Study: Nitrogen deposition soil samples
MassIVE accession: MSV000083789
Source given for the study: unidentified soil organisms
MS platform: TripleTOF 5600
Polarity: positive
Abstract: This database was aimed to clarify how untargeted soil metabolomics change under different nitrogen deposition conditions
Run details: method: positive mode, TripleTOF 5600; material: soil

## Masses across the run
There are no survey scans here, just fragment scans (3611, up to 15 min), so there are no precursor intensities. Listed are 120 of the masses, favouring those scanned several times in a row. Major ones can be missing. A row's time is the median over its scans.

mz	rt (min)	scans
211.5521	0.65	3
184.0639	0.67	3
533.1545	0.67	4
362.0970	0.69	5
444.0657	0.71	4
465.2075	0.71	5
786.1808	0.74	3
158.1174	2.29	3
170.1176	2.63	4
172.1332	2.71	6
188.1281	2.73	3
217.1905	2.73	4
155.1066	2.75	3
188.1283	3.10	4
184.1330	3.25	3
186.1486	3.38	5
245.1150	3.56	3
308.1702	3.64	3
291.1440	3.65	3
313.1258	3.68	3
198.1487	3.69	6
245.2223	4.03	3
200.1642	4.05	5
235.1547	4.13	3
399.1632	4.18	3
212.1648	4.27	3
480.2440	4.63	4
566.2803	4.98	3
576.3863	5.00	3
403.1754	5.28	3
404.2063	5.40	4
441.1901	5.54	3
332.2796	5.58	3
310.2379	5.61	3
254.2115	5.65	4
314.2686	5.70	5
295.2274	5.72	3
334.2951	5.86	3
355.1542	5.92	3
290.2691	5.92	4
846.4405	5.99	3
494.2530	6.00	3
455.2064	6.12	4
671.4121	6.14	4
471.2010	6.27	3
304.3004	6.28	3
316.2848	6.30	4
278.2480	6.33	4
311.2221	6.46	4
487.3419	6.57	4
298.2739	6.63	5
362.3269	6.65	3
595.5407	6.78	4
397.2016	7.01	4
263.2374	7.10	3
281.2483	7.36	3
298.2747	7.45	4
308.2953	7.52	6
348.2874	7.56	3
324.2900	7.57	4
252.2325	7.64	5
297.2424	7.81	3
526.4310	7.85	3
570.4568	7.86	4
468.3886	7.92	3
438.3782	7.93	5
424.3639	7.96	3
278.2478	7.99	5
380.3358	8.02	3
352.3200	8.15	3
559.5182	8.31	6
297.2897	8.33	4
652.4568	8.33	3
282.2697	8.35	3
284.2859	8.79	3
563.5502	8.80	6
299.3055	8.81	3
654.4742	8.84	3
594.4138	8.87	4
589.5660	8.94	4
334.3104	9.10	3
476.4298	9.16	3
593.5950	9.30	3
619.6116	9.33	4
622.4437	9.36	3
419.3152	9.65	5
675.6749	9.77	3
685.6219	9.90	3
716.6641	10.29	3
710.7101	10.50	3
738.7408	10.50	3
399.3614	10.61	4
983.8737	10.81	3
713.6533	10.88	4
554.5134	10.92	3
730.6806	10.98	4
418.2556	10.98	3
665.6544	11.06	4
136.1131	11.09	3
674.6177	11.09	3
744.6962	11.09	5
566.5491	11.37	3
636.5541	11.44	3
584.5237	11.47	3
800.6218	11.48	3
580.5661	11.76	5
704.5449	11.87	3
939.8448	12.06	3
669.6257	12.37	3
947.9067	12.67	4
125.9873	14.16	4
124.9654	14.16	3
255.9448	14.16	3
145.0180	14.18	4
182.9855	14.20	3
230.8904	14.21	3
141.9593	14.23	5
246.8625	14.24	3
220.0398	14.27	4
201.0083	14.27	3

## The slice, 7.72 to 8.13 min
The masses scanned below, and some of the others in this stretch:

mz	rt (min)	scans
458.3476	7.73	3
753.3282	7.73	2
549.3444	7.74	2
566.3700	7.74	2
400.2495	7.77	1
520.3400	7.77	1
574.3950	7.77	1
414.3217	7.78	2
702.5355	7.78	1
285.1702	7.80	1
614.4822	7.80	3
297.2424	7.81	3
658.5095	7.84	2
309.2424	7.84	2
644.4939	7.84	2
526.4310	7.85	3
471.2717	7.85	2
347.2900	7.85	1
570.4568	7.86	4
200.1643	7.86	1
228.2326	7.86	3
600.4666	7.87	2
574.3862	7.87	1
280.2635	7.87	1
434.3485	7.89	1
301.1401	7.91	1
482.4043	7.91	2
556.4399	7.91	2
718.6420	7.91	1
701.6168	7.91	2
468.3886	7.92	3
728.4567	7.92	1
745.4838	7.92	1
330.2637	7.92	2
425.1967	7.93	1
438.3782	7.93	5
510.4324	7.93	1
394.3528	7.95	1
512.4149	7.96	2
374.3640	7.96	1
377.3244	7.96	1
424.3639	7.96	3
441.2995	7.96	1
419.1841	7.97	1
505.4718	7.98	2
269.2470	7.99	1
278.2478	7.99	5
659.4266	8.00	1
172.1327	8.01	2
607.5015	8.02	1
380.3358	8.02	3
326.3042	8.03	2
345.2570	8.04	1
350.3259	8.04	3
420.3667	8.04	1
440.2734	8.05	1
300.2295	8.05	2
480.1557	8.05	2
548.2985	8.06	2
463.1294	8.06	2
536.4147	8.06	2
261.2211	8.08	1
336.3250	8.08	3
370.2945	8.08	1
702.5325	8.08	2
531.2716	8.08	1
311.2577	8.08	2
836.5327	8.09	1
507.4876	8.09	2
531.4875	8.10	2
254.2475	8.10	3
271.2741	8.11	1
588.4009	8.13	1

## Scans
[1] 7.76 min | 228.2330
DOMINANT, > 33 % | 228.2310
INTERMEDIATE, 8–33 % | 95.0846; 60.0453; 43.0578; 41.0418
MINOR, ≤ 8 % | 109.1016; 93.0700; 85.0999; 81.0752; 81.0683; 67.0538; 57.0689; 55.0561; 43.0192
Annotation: Likely formula C14H29NO ([M+H]+, ion C14H30NO+). Confidence 0.90.
Possible structures for C14H29NO [M+H]+ (probability): N-dodecylacetamide, CCCCCCCCCCCCNC(C)=O 31%; Tetradecanamide, CCCCCCCCCCCCCC(N)=O 5%; none of these 64%
Annotated peaks: 228.2310 = C14H30NO+ precursor; 109.1016 = C8H13+; 95.0846 = C7H11+; 93.0700 = C7H9+; 85.0999 = C6H13+ (loss of C8H17NO); 67.0538 = C5H7+; 60.0453 = C2H6NO+ (loss of C12H24); 57.0689 = C4H9+ (loss of C10H21NO); 43.0192 = C2H3O+ (loss of C12H27N)

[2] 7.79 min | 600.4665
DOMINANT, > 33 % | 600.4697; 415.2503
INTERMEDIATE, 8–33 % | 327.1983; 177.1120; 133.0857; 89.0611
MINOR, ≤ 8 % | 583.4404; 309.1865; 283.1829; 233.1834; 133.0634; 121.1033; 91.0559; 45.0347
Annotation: [M+NH4]+ of C30H62O10; a weak lead is Polidocanol, CCCCCCCCCCCCOCCOCCOCCOCCOCCOCCOCCOCCOCCO or something close to it.

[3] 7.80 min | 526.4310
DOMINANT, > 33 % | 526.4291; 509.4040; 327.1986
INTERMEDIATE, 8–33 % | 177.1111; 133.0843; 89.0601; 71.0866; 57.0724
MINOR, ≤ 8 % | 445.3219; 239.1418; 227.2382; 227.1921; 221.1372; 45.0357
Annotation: Likely formula C27H56O8 ([M+NH4]+, ion C27H60NO8+). Confidence 0.97. Class: Organooxygen compounds.
Possible structures for C27H56O8 [M+NH4]+ (probability): CCCCCCCCCCCCCOCCOCCOCCOCCOCCOCCOCCO 32%; CC(C)CCCCCCCCCCOCCOCCOCCOCCOCCOCCOCCO 8%; none of these 60%
Annotated peaks: 526.4291 = C27H60NO8+ precursor; 509.4040 = C27H57O8+ (loss of NH3); 327.1986 = C14H31O8+ (loss of C13H29N); 227.2382 = C15H31O+; 71.0866 = C5H11+

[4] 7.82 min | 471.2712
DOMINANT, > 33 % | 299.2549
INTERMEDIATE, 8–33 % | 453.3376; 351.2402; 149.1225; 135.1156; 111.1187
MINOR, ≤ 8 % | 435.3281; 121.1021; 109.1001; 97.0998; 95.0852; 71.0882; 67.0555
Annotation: Ion formula probably C21H44O9P+.

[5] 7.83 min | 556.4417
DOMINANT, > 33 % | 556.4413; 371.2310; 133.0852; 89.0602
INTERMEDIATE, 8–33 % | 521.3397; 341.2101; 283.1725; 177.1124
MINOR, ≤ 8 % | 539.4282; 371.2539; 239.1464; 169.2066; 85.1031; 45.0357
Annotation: [M+NH4]+ of C28H58O9; probably Octaethylene glycol monododecyl ether, CCCCCCCCCCCCOCCOCCOCCOCCOCCOCCOCCOCCO or a near isomer. Confidence 0.72. Class: Organooxygen compounds.
Annotated peaks: 556.4413 = C28H62NO9+ precursor; 371.2310 = C16H35O9+ (loss of C12H27N); 177.1124 = C8H17O4+; 133.0852 = C6H13O3+; 89.0602 = C4H9O2+

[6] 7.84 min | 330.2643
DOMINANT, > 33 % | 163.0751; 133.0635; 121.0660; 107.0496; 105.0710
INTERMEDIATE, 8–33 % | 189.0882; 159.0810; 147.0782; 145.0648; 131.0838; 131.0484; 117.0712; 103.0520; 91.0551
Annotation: Ion formula probably C18H36NO4+. Confidence 0.77.
Annotated peaks: 163.0751 = C10H11O2+; 159.0810 = C11H11O+; 145.0648 = C10H9O+; 133.0635 = C9H9O+; 131.0484 = C9H7O+; 121.0660 = C8H9O+; 117.0712 = C9H9+; 107.0496 = C7H7O+; 105.0710 = C8H9+; 91.0551 = C7H7+

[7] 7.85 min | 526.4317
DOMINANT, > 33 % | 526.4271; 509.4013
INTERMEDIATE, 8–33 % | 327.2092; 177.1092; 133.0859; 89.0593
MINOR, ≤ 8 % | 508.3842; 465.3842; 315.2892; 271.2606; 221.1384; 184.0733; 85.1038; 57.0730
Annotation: Likely formula C27H56O8 ([M+NH4]+, ion C27H60NO8+). Confidence 0.88. Class: Organooxygen compounds.
Possible structures for C27H56O8 [M+NH4]+ (probability): CCCCCCCCCCCCCOCCOCCOCCOCCOCCOCCOCCO 23%; CC(C)CCCCCCCCCCOCCOCCOCCOCCOCCOCCOCCO 16%; none of these 61%
Annotated peaks: 526.4271 = C27H60NO8+ precursor; 509.4013 = C27H57O8+ (loss of NH3); 465.3842 = C25H53O7+ (loss of C2H7NO)

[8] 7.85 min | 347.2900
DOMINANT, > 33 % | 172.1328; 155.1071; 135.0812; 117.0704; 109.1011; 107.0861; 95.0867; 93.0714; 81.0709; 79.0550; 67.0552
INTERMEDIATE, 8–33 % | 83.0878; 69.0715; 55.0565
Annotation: Ion formula probably C18H39N2O4+. Confidence 0.56.
Annotated peaks: 172.1328 = C9H18NO2+ (loss of C9H21NO2); 155.1071 = C9H15O2+; 135.0812 = C9H11O+; 117.0704 = C9H9+; 109.1011 = C8H13+; 107.0861 = C8H11+; 95.0867 = C7H11+; 93.0714 = C7H9+; 81.0709 = C6H9+; 79.0550 = C6H7+; 69.0715 = C5H9+; 67.0552 = C5H7+

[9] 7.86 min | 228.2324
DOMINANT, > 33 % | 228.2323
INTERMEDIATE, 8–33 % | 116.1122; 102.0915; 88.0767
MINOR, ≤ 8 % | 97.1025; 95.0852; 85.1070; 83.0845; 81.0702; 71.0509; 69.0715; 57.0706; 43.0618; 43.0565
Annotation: [M+H]+ of C14H29NO; probably Tetradecanamide, CCCCCCCCCCCCCC(N)=O or a near isomer. Confidence 0.88. Class: Fatty Acyls.
Annotated peaks: 228.2323 = C14H30NO+ precursor; 102.0915 = C5H12NO+ (loss of C9H18); 97.1025 = C7H13+ (loss of C7H17NO); 95.0852 = C7H11+; 88.0767 = C4H10NO+ (loss of C10H20); 83.0845 = C6H11+ (loss of C8H19NO); 81.0702 = C6H9+; 71.0509 = C4H7O+ (loss of C10H23N); 69.0715 = C5H9+ (loss of C9H21NO); 57.0706 = C4H9+ (loss of C10H21NO)

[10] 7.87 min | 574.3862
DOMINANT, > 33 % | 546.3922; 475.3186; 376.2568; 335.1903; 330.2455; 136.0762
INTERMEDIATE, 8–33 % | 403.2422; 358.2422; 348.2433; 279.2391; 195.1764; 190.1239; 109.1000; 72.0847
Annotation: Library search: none. Formula: undetermined. Precursor loses CO to 546.3922.

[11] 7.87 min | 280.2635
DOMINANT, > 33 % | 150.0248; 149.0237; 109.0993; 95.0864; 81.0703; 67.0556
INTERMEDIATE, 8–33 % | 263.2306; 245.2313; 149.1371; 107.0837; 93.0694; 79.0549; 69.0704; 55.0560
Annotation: Composition C18H34NO+; not identified further. Confidence 0.96.
Annotated peaks: 95.0864 = C7H11+ (loss of C11H23NO); 93.0694 = C7H9+ (loss of C11H25NO); 81.0703 = C6H9+ (loss of C12H25NO); 79.0549 = C6H7+; 69.0704 = C5H9+; 67.0556 = C5H7+; 55.0560 = C4H7+

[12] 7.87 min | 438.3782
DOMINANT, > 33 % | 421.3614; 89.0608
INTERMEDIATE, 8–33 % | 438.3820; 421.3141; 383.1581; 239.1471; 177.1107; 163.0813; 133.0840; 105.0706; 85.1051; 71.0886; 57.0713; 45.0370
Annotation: Ion formula probably C23H52NO6+. Another ion of the same compound would help confirm this. Much of the strong signal is not assigned to this ion.

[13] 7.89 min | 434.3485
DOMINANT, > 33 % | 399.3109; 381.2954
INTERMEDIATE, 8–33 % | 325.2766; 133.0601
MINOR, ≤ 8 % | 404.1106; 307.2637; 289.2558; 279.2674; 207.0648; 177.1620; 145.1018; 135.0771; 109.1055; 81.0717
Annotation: Likely the lipid MG 20:1;O2 (C23H44O6, [M+NH4]+). Confidence 0.86.
Annotated peaks: 399.3109 = C23H43O5+ (loss of H2O + NH3); 325.2766 = C20H37O3+; 307.2637 = C20H35O2+; 289.2558 = C20H33O+; 145.1018 = C11H13+; 81.0717 = C6H9+

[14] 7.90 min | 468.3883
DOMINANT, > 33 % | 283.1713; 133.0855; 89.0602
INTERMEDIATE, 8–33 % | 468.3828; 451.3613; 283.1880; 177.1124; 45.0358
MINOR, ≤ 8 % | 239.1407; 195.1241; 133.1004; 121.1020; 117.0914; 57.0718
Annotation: Likely formula C24H50O7 ([M+NH4]+, ion C24H54NO7+).

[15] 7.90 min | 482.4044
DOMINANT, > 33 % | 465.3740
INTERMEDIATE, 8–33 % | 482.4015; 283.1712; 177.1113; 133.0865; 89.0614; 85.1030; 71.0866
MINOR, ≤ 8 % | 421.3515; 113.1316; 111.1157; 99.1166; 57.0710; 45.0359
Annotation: Likely formula C25H52O7 ([M+NH4]+, ion C25H56NO7+).

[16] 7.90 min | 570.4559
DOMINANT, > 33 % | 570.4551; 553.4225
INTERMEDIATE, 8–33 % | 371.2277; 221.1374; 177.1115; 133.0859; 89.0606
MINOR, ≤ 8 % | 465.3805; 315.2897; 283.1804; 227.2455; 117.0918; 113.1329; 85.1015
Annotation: Likely formula C29H60O9 ([M+NH4]+, ion C29H64NO9+). Confidence 0.94. Class: Organooxygen compounds.
Possible structures for C29H60O9 [M+NH4]+ (probability): CCCCCCCCCCCCCOCCOCCOCCOCCOCCOCCOCCOCCO 38%; CC(C)CCCCCCCCCCOCCOCCOCCOCCOCCOCCOCCOCCO 6%; CCC(C)CCCCCCCCCOCCOCCOCCOCCOCCOCCOCCOCCO (in silico) 3%; none of these 53%
Annotated peaks: 570.4551 = C29H64NO9+ precursor; 465.3805 = C25H53O7+ (loss of C4H11NO2); 371.2277 = C16H35O9+ (loss of C13H29N); 221.1374 = C10H21O5+; 177.1115 = C8H17O4+; 133.0859 = C6H13O3+; 117.0918 = C6H13O2+; 113.1329 = C8H17+; 89.0606 = C4H9O2+; 85.1015 = C6H13+

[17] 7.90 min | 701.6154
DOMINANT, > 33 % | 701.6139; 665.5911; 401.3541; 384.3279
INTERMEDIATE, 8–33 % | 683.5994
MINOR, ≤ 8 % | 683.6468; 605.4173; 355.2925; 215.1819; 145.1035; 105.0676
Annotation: Ion formula probably C44H81N2O4+. Another ion of the same compound would help confirm this.

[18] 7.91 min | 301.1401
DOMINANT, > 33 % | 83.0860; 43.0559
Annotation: Ion formula probably C16H22NaO4+. Another ion of the same compound would help confirm this. Confidence 0.71.
Annotated peaks: 83.0860 = C6H11+; 43.0559 = C3H7+

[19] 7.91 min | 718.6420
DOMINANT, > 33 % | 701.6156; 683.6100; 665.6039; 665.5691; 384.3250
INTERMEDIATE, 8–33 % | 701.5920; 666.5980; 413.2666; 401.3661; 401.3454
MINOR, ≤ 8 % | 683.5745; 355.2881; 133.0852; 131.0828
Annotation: Ion formula probably C44H84N3O4+. Confidence 0.83.
Annotated peaks: 701.6156 = C44H81N2O4+ (loss of NH3); 683.6100 = C44H79N2O3+ (loss of H2O + NH3); 666.5980 = C43H76N3O2+; 665.6039 = C44H77N2O2+ (loss of 2 H2O + NH3); 401.3454 = C27H45O2+; 131.0828 = C5H11N2O2+

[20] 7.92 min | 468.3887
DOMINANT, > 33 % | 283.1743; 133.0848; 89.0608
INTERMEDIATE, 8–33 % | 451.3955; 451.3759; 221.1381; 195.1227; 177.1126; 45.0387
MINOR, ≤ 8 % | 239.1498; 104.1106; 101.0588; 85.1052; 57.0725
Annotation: Likely formula C24H50O7 ([M+NH4]+, ion C24H54NO7+). Confidence 0.81. Class: Organooxygen compounds.
Possible structures for C24H50O7 [M+NH4]+ (probability): Hexaethylene glycol monododecyl ether, CCCCCCCCCCCCOCCOCCOCCOCCOCCOCCO 38%; CCCCCCCCCCC(C)OCCOCCOCCOCCOCCOCCO (in silico) 5%; none of these 57%
Annotated peaks: 283.1743 = C12H27O7+ (loss of C12H27N); 239.1498 = C10H23O6+; 195.1227 = C8H19O5+

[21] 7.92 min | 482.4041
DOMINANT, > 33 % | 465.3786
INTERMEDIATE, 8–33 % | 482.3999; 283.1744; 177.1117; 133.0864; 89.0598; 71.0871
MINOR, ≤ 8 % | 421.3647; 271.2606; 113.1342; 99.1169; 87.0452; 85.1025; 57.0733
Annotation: Likely formula C25H52O7 ([M+NH4]+, ion C25H56NO7+). Confidence 0.86. Class: Organooxygen compounds.
Possible structures for C25H52O7 [M+NH4]+ (probability): CCCCCCCCCCCCCOCCOCCOCCOCCOCCOCCO 33%; CC(C)CCCCCCCCCCOCCOCCOCCOCCOCCOCCO 15%; none of these 52%
Annotated peaks: 465.3786 = C25H53O7+ (loss of NH3); 283.1744 = C12H27O7+ (loss of C13H29N); 113.1342 = C8H17+; 87.0452 = C4H7O2+; 85.1025 = C6H13+; 71.0871 = C5H11+

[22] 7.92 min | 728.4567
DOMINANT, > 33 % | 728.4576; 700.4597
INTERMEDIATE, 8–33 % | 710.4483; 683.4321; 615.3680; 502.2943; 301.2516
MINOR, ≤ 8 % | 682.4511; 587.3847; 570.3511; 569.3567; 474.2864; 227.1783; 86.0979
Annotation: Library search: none. Ranked ion formulas (unconfirmed): C45H62NO7+, score 0.45. Precursor loses H2O to 710.4483, CO to 700.4597, CH3NO to 683.4321, CH2O2 to 682.4511. Small ions: 86.0979 C5H12N+.

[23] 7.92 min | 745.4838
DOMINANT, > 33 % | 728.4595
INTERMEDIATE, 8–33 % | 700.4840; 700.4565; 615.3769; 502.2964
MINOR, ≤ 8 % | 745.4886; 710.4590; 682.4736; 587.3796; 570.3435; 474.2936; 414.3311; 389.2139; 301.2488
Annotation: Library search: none. Ranked ion formulas (unconfirmed): C38H69N2O12+, score 0.25. Precursor loses NH3 to 728.4595.

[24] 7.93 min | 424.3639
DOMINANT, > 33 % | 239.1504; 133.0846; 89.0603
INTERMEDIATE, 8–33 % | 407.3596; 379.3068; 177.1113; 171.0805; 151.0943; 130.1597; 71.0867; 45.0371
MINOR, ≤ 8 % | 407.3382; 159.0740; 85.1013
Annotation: [M+NH4]+ of C22H46O6; a weak lead is Laureth-5, CCCCCCCCCCCCOCCOCCOCCOCCOCCO or something close to it. Confidence 0.66. Class: Organooxygen compounds.
Annotated peaks: 407.3382 = C22H47O6+ (loss of NH3); 379.3068 = C20H43O6+ (loss of C2H7N); 239.1504 = C10H23O6+ (loss of C12H27N); 85.1013 = C6H13+; 71.0867 = C5H11+

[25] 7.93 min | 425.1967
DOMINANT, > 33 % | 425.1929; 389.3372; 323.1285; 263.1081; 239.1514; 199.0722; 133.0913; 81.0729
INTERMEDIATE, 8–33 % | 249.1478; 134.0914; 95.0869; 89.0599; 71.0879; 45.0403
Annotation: Ion formula probably C25H29O6+.

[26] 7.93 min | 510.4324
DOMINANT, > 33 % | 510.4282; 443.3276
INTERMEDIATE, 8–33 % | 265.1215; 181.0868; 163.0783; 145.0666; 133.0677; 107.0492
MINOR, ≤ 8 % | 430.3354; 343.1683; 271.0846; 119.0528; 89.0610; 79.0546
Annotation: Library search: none. Formula: undetermined. Small ions: 89.0610 C4H9O2+, 79.0546 C6H7+.

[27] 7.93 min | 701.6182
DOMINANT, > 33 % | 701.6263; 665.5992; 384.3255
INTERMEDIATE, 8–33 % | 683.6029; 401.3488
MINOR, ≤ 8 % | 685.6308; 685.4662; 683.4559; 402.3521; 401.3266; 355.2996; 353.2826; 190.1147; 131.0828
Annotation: [M+H]+ of C44H80N2O4; a weak lead is CCCCCCC(O)CCCCCCCCCCC(=O)NCc1cccc(CNC(=O)CCCCCCCCCCC(O)CCCCCC)c1 or something close to it. Confidence 0.54. Class: Fatty Acyls.
Annotated peaks: 701.6263 = C44H81N2O4+ precursor; 683.6029 = C44H79N2O3+ (loss of H2O); 665.5992 = C44H77N2O2+ (loss of 2 H2O); 384.3255 = C26H42NO+

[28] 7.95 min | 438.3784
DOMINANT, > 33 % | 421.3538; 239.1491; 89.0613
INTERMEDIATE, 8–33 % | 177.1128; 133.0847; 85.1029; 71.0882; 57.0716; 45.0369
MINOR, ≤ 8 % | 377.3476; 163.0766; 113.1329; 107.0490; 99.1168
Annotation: Likely formula C23H48O6 ([M+NH4]+, ion C23H52NO6+). Confidence 0.99. Class: Organooxygen compounds.
Possible structures for C23H48O6 [M+NH4]+ (probability): 2-[2-[2-[2-(2-tridecoxyethoxy)ethoxy]ethoxy]ethoxy]ethanol, CCCCCCCCCCCCCOCCOCCOCCOCCOCCO 13%; CC(C)CCCCCCCCCCOCCOCCOCCOCCOCCO 9%; CCCCCCCCCCC(C)COCCOCCOCCOCCOCCO (in silico) 3%; none of these 75%
Annotated peaks: 421.3538 = C23H49O6+ (loss of NH3); 239.1491 = C10H23O6+ (loss of C13H29N); 113.1329 = C8H17+; 107.0490 = C7H7O+; 99.1168 = C7H15+; 85.1029 = C6H13+; 57.0716 = C4H9+

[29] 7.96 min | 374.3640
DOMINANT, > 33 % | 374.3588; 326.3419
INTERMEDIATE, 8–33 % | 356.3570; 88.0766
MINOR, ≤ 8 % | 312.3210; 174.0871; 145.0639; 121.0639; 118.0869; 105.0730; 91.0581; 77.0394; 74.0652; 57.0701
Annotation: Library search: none. Ranked ion formulas (unconfirmed): C22H48NO3+, score 0.83. If right, neutral C22H47NO3, [M+H]+. Assuming C22H48NO3+: assigned ions: 326.3419 C21H44NO+, 118.0869 C5H12NO2+, 88.0766 C4H10NO+, 77.0394 C6H5+, 57.0701 C4H9+.

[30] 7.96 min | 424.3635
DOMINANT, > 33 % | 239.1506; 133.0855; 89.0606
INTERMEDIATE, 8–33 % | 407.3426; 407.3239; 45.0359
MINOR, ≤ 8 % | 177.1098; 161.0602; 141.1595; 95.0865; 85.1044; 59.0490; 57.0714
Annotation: [M+NH4]+ of C22H46O6; probably Laureth-5, CCCCCCCCCCCCOCCOCCOCCOCCOCCO or a near isomer. Confidence 0.74. Class: Organooxygen compounds.
Possible structures for C22H46O6 [M+NH4]+ (probability): Laureth-5, CCCCCCCCCCCCOCCOCCOCCOCCOCCO 47%; CCCCCCCCCCC(C)OCCOCCOCCOCCOCCO 17%; CCCCCCCCCC(CC)OCCOCCOCCOCCOCCO 9%; CCCCCCCC(CCCC)OCCOCCOCCOCCOCCO 4%; none of these 23%
Annotated peaks: 239.1506 = C10H23O6+ (loss of C12H27N)

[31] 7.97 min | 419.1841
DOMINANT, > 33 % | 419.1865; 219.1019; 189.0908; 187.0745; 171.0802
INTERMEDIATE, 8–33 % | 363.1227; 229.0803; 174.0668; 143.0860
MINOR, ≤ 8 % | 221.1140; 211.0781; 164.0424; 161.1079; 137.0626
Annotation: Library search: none. Ranked ion formulas (unconfirmed): C18H31N2O7S+, score 0.08. Precursor loses C4H8 to 363.1227. Small ions: 143.0860 C11H11+.

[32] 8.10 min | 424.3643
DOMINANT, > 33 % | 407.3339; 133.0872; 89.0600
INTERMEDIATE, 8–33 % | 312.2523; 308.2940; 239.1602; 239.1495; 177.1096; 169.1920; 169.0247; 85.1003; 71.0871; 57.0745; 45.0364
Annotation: [M+NH4]+ of C22H46O6; probably Laureth-5, CCCCCCCCCCCCOCCOCCOCCOCCOCCO or a near isomer. Confidence 0.76. Class: Organooxygen compounds.
Annotated peaks: 407.3339 = C22H47O6+ (loss of NH3); 308.2940 = C20H38NO+; 239.1495 = C10H23O6+ (loss of C12H27N); 85.1003 = C6H13+; 71.0871 = C5H11+

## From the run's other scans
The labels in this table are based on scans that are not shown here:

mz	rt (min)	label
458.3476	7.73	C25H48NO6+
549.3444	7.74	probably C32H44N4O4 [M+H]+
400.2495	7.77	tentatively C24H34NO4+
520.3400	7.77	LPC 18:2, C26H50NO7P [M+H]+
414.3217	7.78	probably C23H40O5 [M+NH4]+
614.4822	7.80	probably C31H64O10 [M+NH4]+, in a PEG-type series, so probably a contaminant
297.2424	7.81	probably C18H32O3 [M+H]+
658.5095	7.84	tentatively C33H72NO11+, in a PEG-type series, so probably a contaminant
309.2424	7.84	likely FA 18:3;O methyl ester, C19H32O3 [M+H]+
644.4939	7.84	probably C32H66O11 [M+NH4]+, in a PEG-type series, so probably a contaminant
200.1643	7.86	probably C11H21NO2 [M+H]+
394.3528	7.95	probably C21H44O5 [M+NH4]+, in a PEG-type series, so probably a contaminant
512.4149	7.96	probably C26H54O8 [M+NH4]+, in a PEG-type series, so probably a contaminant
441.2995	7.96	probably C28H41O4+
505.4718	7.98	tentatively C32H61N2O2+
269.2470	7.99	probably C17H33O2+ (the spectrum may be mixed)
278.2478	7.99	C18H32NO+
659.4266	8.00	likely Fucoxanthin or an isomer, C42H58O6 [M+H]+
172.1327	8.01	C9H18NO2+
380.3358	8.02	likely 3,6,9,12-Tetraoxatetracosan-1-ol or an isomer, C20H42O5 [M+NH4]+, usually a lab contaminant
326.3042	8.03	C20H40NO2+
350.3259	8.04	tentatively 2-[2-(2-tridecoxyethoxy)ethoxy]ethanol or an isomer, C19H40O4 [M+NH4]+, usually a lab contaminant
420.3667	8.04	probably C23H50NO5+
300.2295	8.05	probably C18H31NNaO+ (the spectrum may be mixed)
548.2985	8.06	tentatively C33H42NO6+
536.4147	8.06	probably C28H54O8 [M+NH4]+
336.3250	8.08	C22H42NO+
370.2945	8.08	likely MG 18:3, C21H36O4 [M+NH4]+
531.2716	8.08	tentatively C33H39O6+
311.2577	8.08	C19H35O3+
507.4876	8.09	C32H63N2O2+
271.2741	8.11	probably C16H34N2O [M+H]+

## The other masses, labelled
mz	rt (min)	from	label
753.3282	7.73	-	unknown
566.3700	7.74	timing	probably [M+NH4]+ of the molecule that gives 549.3444 (C32H44N4O4)
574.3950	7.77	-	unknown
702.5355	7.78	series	likely a PEG-type polymer or detergent, in a series with steps of C2H4O
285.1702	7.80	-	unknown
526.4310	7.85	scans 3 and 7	probably C27H56O8 [M+NH4]+, in a PEG-type series, so probably a contaminant
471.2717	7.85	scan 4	tentatively C21H44O9P+
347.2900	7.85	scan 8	tentatively C18H39N2O4+
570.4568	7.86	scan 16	probably C29H60O9 [M+NH4]+, in a PEG-type series, so probably a contaminant
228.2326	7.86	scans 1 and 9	likely Tetradecanamide or an isomer, C14H29NO [M+H]+, usually a lab contaminant
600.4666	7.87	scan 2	tentatively Polidocanol or an isomer, C30H62O10 [M+NH4]+, usually a lab contaminant
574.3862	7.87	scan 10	unknown
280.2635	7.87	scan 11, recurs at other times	C18H34NO+ (perhaps background, or a peak's tail)
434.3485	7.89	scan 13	likely MG 20:1;O2, C23H44O6 [M+NH4]+
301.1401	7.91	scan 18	tentatively C16H22NaO4+
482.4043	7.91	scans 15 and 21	probably C25H52O7 [M+NH4]+, in a PEG-type series, so probably a contaminant
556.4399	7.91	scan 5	likely Octaethylene glycol monododecyl ether or an isomer, C28H58O9 [M+NH4]+, usually a lab contaminant
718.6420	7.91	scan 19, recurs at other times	tentatively C44H84N3O4+ (perhaps background, or a peak's tail)
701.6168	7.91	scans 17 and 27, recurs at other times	tentatively CCCCCCC(O)CCCCCCCCCCC(=O)NCc1cccc(CNC(=O)CCCCCCCCCCC(O)CCCCCC)c1 or an isomer, C44H80N2O4 [M+H]+, usually a lab contaminant (perhaps background, or a peak's tail)
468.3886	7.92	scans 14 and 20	probably C24H50O7 [M+NH4]+, in a PEG-type series, so probably a contaminant
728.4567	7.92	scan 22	unknown
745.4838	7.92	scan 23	unknown
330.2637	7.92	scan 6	tentatively C18H36NO4+
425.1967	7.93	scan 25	tentatively C25H29O6+
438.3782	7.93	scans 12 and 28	probably C23H48O6 [M+NH4]+, in a PEG-type series, so probably a contaminant
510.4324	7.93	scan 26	unknown
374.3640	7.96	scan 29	unknown
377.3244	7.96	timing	probably [M+H]+ of the molecule that gives 394.3528 (C21H44O5), in a PEG-type series, so probably a contaminant
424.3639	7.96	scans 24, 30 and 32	likely Laureth-5 or an isomer, C22H46O6 [M+NH4]+, usually a lab contaminant
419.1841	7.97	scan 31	unknown
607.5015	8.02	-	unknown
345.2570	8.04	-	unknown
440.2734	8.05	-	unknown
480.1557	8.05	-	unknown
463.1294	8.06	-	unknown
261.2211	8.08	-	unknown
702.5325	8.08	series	likely a PEG-type polymer or detergent, in a series with steps of C2H4O
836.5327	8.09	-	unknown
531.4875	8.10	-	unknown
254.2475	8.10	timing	probably [M+H-NH3]+ of the molecule that gives 271.2741 (C16H34N2O)
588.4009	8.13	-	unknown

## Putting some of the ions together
- At 7.74 min, 2 masses probably come from one molecule, C32H44N4O4: 549.3444 [M+H]+ and 566.3700 [M+NH4]+.
- At 7.95 min, 2 masses probably come from one molecule, C21H44O5, in a PEG-type series, so probably a contaminant: 394.3528 [M+NH4]+ and 377.3244 [M+H]+.
- At 8.11 min, 2 masses probably come from one molecule, C16H34N2O: 271.2741 [M+H]+ and 254.2475 [M+H-NH3]+.